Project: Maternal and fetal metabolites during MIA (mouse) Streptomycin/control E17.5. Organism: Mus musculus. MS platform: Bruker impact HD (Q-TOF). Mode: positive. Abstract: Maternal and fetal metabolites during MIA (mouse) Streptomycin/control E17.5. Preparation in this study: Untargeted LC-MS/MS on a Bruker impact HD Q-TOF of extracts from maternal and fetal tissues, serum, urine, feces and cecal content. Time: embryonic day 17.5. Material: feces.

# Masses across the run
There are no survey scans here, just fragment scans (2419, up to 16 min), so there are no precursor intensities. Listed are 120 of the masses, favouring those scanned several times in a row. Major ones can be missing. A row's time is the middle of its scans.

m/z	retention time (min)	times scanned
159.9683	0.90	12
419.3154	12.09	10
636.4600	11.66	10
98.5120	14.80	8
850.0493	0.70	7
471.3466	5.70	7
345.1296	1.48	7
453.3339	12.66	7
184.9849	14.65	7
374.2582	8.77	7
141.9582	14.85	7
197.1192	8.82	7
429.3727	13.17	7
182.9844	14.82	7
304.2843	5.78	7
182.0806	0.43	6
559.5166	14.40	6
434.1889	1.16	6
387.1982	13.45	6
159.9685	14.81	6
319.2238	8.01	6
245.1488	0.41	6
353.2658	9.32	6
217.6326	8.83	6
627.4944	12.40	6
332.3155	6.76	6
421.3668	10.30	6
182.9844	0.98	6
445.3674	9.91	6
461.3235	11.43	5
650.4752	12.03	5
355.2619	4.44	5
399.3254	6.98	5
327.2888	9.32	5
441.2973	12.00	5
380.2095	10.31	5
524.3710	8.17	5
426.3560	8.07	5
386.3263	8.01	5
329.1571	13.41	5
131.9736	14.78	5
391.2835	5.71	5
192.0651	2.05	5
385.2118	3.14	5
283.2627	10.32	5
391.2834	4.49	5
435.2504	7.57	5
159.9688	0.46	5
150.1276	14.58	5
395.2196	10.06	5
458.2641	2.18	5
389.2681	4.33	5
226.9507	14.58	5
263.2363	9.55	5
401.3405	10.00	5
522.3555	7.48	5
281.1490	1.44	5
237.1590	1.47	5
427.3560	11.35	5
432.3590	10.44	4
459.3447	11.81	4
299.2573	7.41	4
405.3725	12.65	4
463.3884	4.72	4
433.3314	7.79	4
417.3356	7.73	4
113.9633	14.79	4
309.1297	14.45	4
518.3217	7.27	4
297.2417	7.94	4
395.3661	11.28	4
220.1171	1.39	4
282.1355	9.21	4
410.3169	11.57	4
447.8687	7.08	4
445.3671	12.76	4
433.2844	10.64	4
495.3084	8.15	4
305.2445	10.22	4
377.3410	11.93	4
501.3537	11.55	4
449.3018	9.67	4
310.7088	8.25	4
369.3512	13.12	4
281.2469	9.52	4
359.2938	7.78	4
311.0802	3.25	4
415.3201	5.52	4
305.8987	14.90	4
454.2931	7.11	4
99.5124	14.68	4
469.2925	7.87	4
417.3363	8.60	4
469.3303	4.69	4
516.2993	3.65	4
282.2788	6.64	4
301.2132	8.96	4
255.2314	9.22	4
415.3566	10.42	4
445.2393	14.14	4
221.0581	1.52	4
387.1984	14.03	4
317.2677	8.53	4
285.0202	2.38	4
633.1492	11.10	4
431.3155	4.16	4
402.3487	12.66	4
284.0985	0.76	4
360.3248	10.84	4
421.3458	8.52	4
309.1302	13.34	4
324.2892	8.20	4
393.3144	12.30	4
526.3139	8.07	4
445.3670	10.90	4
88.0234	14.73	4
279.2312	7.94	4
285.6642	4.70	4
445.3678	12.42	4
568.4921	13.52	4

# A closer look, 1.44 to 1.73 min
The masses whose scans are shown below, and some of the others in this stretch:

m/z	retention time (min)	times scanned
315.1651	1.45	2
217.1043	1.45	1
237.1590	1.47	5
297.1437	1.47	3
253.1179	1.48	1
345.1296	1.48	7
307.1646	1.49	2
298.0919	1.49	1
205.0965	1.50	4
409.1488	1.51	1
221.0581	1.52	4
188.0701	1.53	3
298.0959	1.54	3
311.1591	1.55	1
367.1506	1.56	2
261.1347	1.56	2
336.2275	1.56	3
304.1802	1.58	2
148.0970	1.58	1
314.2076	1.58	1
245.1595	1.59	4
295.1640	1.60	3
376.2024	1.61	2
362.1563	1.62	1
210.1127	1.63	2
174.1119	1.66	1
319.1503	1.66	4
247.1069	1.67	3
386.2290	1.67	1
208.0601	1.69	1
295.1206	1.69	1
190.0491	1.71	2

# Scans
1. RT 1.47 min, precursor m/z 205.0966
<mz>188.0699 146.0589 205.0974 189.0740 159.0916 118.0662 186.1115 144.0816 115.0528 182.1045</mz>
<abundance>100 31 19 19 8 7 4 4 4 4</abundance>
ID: Ion C11H13N2O2+, likely [M+H]+ of C11H12N2O2; structure open. This scan alone may not settle the call. (p = 0.84).
Possible structures for C11H12N2O2 [M+H]+ (probability):
  Tryptophan, NC(Cc1c[nH]c2ccccc12)C(=O)O (23%)
  not listed (77%)
Peak formulas, by exact mass:
  146.0589 C9H8NO+ (C2H5NO lost)
  159.0916 C10H11N2+ (CH2O2 lost)
  188.0699 C11H10NO2+ (NH3 lost)
  205.0974 C11H13N2O2+ precursor

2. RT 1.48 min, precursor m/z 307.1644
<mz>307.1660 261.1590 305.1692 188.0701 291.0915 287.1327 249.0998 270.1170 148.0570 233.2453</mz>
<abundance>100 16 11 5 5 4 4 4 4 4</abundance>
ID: Best ion formula, uncertain: C16H23N2O4+.

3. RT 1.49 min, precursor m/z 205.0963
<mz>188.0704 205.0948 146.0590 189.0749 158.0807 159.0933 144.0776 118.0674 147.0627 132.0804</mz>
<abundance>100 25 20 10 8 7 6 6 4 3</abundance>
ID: Ion C11H13N2O2+, likely [M+H]+ of C11H12N2O2; structure open. This scan alone may not settle the call. (p = 0.83).
Possible structures for C11H12N2O2 [M+H]+ (probability):
  Tryptophan, NC(Cc1c[nH]c2ccccc12)C(=O)O (23%)
  not listed (77%)
Peak formulas, by exact mass:
  146.0590 C9H8NO+ (C2H5NO lost)
  188.0704 C11H10NO2+ (NH3 lost)
  205.0948 C11H13N2O2+ precursor

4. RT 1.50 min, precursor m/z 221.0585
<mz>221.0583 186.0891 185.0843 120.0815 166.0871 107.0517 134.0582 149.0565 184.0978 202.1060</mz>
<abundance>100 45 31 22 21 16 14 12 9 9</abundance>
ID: Best ion formula, uncertain: C10H10ClN4+. This scan alone may not settle the call.

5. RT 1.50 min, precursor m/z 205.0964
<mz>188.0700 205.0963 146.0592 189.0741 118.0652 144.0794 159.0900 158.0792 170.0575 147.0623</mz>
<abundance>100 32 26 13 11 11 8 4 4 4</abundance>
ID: Ion C11H13N2O2+, likely [M+H]+ of C11H12N2O2; structure open. This scan alone may not settle the call. (p = 0.90).
Possible structures for C11H12N2O2 [M+H]+ (probability):
  Tryptophan, NC(Cc1c[nH]c2ccccc12)C(=O)O (37%)
  2-(1H-indol-3-ylmethylamino)acetic acid, O=C(O)CNCc1c[nH]c2ccccc12 (18%)
  not listed (45%)
Peak formulas, by exact mass:
  118.0652 C8H8N+ (C3H5NO2 lost)
  146.0592 C9H8NO+ (C2H5NO lost)
  188.0700 C11H10NO2+ (NH3 lost)
  205.0963 C11H13N2O2+ precursor

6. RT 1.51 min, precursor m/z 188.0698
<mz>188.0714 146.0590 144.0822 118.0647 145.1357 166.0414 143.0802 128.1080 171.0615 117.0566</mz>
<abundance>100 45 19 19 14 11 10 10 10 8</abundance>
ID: Appears at about the same time as scan 1, and the two masses fit one molecule, C11H12N2O2, as [M+H]+ there and [M+H-NH3]+ here. That would make the ion C11H10NO2+.

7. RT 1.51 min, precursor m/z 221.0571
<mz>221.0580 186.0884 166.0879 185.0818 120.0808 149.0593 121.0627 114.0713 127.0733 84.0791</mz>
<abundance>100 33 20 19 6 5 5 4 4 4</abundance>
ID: No confident formula. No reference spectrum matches.

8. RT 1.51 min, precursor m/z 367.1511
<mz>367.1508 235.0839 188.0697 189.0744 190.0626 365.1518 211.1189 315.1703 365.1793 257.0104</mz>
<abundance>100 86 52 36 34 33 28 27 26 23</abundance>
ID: Best ion formula, uncertain: C17H23N2O7+. This scan alone may not settle the call.

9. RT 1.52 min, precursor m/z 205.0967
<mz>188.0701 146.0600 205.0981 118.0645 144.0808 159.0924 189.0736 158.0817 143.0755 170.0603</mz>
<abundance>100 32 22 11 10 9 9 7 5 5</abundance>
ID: C11H12N2O2, seen as [M+H]+. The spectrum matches Tryptophan, NC(Cc1c[nH]c2ccccc12)C(=O)O (MSI level 2). Alternative with the same formula: O=C(O)CNCc1c[nH]c2ccccc12. Compound class: Organoheterocyclic compounds > Indoles and derivatives.
Peak formulas, by exact mass:
  118.0645 C8H8N+ (C3H5NO2 lost)
  144.0808 C10H10N+ (CH3NO2 lost)
  146.0600 C9H8NO+ (C2H5NO lost)
  170.0603 C11H8NO+ (H2O + NH3 lost)
  188.0701 C11H10NO2+ (NH3 lost)
  205.0981 C11H13N2O2+ precursor

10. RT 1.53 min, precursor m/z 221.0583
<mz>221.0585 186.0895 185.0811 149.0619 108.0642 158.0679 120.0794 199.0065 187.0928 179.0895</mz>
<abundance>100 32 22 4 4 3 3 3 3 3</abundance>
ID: Ion C10H10ClN4+, likely [M+H]+ of C10H9ClN4; structure open. (p = 0.81).
Peak formulas, by exact mass:
  120.0794 C8H10N+ (C2ClN3 lost)
  185.0811 C10H9N4+ (HCl lost)
  186.0895 C10H10N4+•
  221.0585 C10H10ClN4+ precursor

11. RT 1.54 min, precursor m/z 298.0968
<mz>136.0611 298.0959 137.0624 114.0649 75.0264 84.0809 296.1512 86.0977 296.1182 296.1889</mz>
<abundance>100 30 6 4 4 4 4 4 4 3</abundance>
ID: Tentatively 5'-methylthioadenosine, CSCC1OC(n2cnc3c(N)ncnc32)C(O)C1O or a related isomer (C11H15N5O3S, [M+H]+). (p = 0.67).
Possible structures for C11H15N5O3S [M+H]+ (probability):
  5'-methylthioadenosine, CSCC1OC(n2cnc3c(N)ncnc32)C(O)C1O (14%)
  not listed (86%)
Peak formulas, by exact mass:
  75.0264 C3H7S+
  136.0611 C5H6N5+ (C6H10O3S lost)
  298.0959 C11H16N5O3S+ precursor

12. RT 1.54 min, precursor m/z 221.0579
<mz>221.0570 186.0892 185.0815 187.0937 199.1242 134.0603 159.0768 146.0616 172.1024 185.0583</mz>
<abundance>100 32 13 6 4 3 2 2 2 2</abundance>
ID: Ion C10H10ClN4+, likely [M+H]+ of C10H9ClN4; structure open. This scan alone may not settle the call. (p = 0.91).
Peak formulas, by exact mass:
  185.0815 C10H9N4+ (HCl lost)
  186.0892 C10H10N4+•
  221.0570 C10H10ClN4+ precursor

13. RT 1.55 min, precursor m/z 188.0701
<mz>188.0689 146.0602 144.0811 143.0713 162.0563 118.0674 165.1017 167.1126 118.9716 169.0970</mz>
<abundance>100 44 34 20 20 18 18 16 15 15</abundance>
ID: Comes out with scan 9, and the two masses fit one molecule, C11H12N2O2, as [M+H]+ there and [M+H-NH3]+ here. So this ion is probably C11H10NO2+.

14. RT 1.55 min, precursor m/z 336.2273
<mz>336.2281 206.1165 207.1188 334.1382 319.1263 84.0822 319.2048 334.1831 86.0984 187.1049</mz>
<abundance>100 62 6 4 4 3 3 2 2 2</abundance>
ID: Candidate ion formulas, none certain: C18H30N3O3+ 0.20. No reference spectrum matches.

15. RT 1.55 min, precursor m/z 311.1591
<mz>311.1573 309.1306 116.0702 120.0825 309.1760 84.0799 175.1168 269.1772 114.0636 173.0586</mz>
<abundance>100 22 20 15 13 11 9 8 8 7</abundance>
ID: Small ions: 116.0702 C5H10NO2+, 84.0799 C5H10N+. Commonly read as 84.0799 (lysine or pipecolate immonium), though other structures fit. No confident formula. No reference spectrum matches.

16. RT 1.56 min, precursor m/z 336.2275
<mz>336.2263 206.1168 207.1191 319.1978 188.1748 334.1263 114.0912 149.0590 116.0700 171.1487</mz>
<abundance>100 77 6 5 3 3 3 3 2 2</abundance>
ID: Ion C18H30N3O3+, likely [M+H]+ of C18H29N3O3; structure open. (p = 0.96). Likely class: Phenols.
Possible structures for C18H29N3O3 [M+H]+ (probability):
  CC(=O)NCCCCNCCCNC(=O)CCc1ccc(O)cc1 (in silico) (22%)
  not listed (78%)
Peak formulas, by exact mass:
  114.0912 C6H12NO+
  188.1748 C9H22N3O+ (C9H8O2 lost)
  206.1168 C12H16NO2+ (C6H14N2O lost)
  336.2263 C18H30N3O3+ precursor

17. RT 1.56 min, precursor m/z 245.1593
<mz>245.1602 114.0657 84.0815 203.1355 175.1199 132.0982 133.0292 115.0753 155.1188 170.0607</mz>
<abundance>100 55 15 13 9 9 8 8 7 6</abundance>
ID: Best ion formula, uncertain: C10H21N4O3+. This scan alone may not settle the call. (p = 0.75).
Peak formulas, by exact mass:
  84.0815 C5H10N+ (C5H11N3O3 lost)
  114.0657 C4H8N3O+ (C6H13NO2 lost)
  115.0753 C6H11O2+ (C4H10N4O lost)
  245.1602 C10H21N4O3+ precursor

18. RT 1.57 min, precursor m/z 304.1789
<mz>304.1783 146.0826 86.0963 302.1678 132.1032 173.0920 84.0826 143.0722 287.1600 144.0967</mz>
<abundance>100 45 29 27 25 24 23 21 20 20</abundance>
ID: Small ions: 86.0963 C5H12N+. Commonly read as 86.0963 (leucine or isoleucine immonium), though other structures fit. No confident formula. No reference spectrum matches.

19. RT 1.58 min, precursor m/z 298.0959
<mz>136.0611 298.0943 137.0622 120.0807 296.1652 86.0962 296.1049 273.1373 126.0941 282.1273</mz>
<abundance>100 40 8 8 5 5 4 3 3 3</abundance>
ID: Likely 5'-methylthioadenosine, CSCC1OC(n2cnc3c(N)ncnc32)C(O)C1O or a close isomer (C11H15N5O3S, [M+H]+). (p = 0.70).
Possible structures for C11H15N5O3S [M+H]+ (probability):
  5'-methylthioadenosine, CSCC1OC(n2cnc3c(N)ncnc32)C(O)C1O (36%)
  not listed (64%)
Peak formulas, by exact mass:
  86.0962 C5H12N+
  120.0807 C8H10N+ (C3H6N4O3S lost)
  136.0611 C5H6N5+ (C6H10O3S lost)
  298.0943 C11H16N5O3S+ precursor

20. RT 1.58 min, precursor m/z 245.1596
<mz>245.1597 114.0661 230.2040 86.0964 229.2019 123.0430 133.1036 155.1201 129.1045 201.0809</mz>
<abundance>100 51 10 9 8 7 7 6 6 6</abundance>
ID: Best ion formula, uncertain: C10H21N4O3+. This scan alone may not settle the call.

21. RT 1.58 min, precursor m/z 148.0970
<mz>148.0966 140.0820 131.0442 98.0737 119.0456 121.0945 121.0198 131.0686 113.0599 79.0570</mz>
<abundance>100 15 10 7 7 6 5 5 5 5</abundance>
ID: Mass differences fit H2O + NH3 to 113.0599. No confident formula. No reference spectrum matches.

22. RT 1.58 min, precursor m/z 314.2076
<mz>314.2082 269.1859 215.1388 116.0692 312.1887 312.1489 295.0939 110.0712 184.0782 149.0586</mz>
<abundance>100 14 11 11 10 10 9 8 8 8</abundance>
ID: Best ion formula, uncertain: C15H28N3O4+. This scan alone may not settle the call.

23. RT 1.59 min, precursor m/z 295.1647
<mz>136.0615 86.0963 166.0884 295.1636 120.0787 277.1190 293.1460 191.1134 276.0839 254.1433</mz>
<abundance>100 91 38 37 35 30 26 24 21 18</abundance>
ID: Composition C15H23N2O4+; not identified further. This scan alone may not settle the call.

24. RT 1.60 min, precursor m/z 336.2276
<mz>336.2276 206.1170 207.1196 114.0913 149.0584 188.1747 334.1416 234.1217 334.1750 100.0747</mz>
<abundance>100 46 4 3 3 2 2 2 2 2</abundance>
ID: Ion C18H30N3O3+, likely [M+H]+ of C18H29N3O3; structure open. (p = 0.97). Likely class: Phenols.
Possible structures for C18H29N3O3 [M+H]+ (probability):
  CC(=O)NCCCCNCCCNC(=O)CCc1ccc(O)cc1 (in silico) (22%)
  not listed (78%)
Peak formulas, by exact mass:
  114.0913 C6H12NO+
  149.0584 C9H9O2+ (C9H21N3O lost)
  188.1747 C9H22N3O+ (C9H8O2 lost)
  206.1170 C12H16NO2+ (C6H14N2O lost)
  336.2276 C18H30N3O3+ precursor

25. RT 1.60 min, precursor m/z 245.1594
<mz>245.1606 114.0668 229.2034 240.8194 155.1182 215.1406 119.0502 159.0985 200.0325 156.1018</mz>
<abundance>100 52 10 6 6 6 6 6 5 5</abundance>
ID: Small ions: 156.1018 C8H14NO2+. No confident formula. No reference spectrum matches.

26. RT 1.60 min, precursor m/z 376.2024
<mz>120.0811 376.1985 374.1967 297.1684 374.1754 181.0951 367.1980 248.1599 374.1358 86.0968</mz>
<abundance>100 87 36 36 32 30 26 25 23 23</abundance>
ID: Small ions: 86.0968 C5H12N+. Commonly read as 86.0968 (leucine or isoleucine immonium), though other structures fit. No confident formula. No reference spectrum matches.

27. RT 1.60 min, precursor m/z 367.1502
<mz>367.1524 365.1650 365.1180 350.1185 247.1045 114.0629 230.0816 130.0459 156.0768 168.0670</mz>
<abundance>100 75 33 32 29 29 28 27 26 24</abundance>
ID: No confident formula. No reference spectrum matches.

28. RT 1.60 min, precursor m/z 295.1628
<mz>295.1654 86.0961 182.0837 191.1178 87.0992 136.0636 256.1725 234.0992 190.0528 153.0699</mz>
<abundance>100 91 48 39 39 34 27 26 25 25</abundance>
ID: Small ions: 86.0961 C5H12N+. Commonly read as 86.0961 (leucine or isoleucine immonium), though other structures fit. No confident formula. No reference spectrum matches.

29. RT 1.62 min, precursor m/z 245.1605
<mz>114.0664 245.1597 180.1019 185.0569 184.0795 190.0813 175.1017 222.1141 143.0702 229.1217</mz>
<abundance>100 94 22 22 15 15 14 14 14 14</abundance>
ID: Composition C10H21N4O3+; not identified further. This scan alone may not settle the call.

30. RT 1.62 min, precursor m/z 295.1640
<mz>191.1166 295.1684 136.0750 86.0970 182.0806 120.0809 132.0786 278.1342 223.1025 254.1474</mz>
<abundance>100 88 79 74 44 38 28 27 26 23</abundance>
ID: Small ions: 136.0750 C8H10NO+, 120.0809 C8H10N+. Commonly read as 136.0750 (tyrosine immonium), 120.0809 (phenylalanine immonium), though other structures fit. No confident formula. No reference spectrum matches.

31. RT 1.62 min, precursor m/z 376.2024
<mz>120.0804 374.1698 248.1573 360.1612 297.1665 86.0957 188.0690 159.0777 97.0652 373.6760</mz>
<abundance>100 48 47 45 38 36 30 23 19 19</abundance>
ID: Small ions: 120.0804 C8H10N+, 86.0957 C5H12N+. Commonly read as 120.0804 (phenylalanine immonium), 86.0957 (leucine or isoleucine immonium), though other structures fit. No confident formula. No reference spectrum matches.

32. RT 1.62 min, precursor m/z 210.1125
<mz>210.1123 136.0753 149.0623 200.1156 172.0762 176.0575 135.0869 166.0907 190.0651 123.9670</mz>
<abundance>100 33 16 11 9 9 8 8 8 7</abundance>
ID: Best ion formula, uncertain: C11H16NO3+.

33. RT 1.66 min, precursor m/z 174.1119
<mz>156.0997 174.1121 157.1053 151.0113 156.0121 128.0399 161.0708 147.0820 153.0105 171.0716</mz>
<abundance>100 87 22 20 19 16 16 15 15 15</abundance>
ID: Best ion formula, uncertain: C8H16NO3+.

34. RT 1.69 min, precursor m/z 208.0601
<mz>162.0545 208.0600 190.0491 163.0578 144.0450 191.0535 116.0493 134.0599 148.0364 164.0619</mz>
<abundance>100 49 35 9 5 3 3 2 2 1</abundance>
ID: Composition C10H10NO4+; not identified further. (p = 1.00).
Peak formulas, by exact mass:
  144.0450 C9H6NO+ (CH2O2 + H2O lost)
  162.0545 C9H8NO2+ (CH2O2 lost)
  190.0491 C10H8NO3+ (H2O lost)
  208.0600 C10H10NO4+ precursor

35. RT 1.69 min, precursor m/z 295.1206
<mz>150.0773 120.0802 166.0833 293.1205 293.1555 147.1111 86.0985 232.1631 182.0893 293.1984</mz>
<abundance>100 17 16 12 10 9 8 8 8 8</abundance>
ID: Small ions: 120.0802 C8H10N+. Commonly read as 120.0802 (phenylalanine immonium), though other structures fit. No confident formula. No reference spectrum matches.

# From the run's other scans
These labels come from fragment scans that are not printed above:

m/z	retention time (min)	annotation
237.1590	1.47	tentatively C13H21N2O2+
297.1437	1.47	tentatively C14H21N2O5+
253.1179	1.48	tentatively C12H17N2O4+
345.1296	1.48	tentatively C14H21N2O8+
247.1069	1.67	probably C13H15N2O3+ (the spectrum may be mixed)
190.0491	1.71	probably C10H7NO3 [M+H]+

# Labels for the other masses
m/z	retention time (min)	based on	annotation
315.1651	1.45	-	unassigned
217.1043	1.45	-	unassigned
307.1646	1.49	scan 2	tentatively C16H23N2O4+
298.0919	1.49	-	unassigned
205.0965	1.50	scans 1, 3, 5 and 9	putatively Tryptophan or an isomer, C11H12N2O2 [M+H]+
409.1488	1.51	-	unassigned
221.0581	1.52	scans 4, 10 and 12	probably C10H9ClN4 [M+H]+
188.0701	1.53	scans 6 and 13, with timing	probably [M+H-NH3]+ of the molecule that gives 205.0965 (putatively Tryptophan or an isomer)
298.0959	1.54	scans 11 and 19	likely 5'-methylthioadenosine or an isomer, C11H15N5O3S [M+H]+
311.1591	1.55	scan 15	unassigned
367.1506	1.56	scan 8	tentatively C17H23N2O7+
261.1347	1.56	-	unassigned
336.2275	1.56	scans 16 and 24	probably C18H29N3O3 [M+H]+
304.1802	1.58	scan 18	unassigned
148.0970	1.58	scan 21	unassigned
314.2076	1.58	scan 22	tentatively C15H28N3O4+
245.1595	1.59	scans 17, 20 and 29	tentatively C10H21N4O3+
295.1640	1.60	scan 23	probably C15H23N2O4+
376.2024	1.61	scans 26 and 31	unassigned
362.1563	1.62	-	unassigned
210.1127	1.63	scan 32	tentatively C11H16NO3+
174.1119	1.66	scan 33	tentatively C8H16NO3+
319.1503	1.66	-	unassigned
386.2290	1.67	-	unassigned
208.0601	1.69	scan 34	C10H10NO4+
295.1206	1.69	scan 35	unassigned

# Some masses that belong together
- At 1.50 min, 2 masses probably come from one molecule, putatively Tryptophan or an isomer (C11H12N2O2): 205.0965 [M+H]+ and 188.0701 [M+H-NH3]+.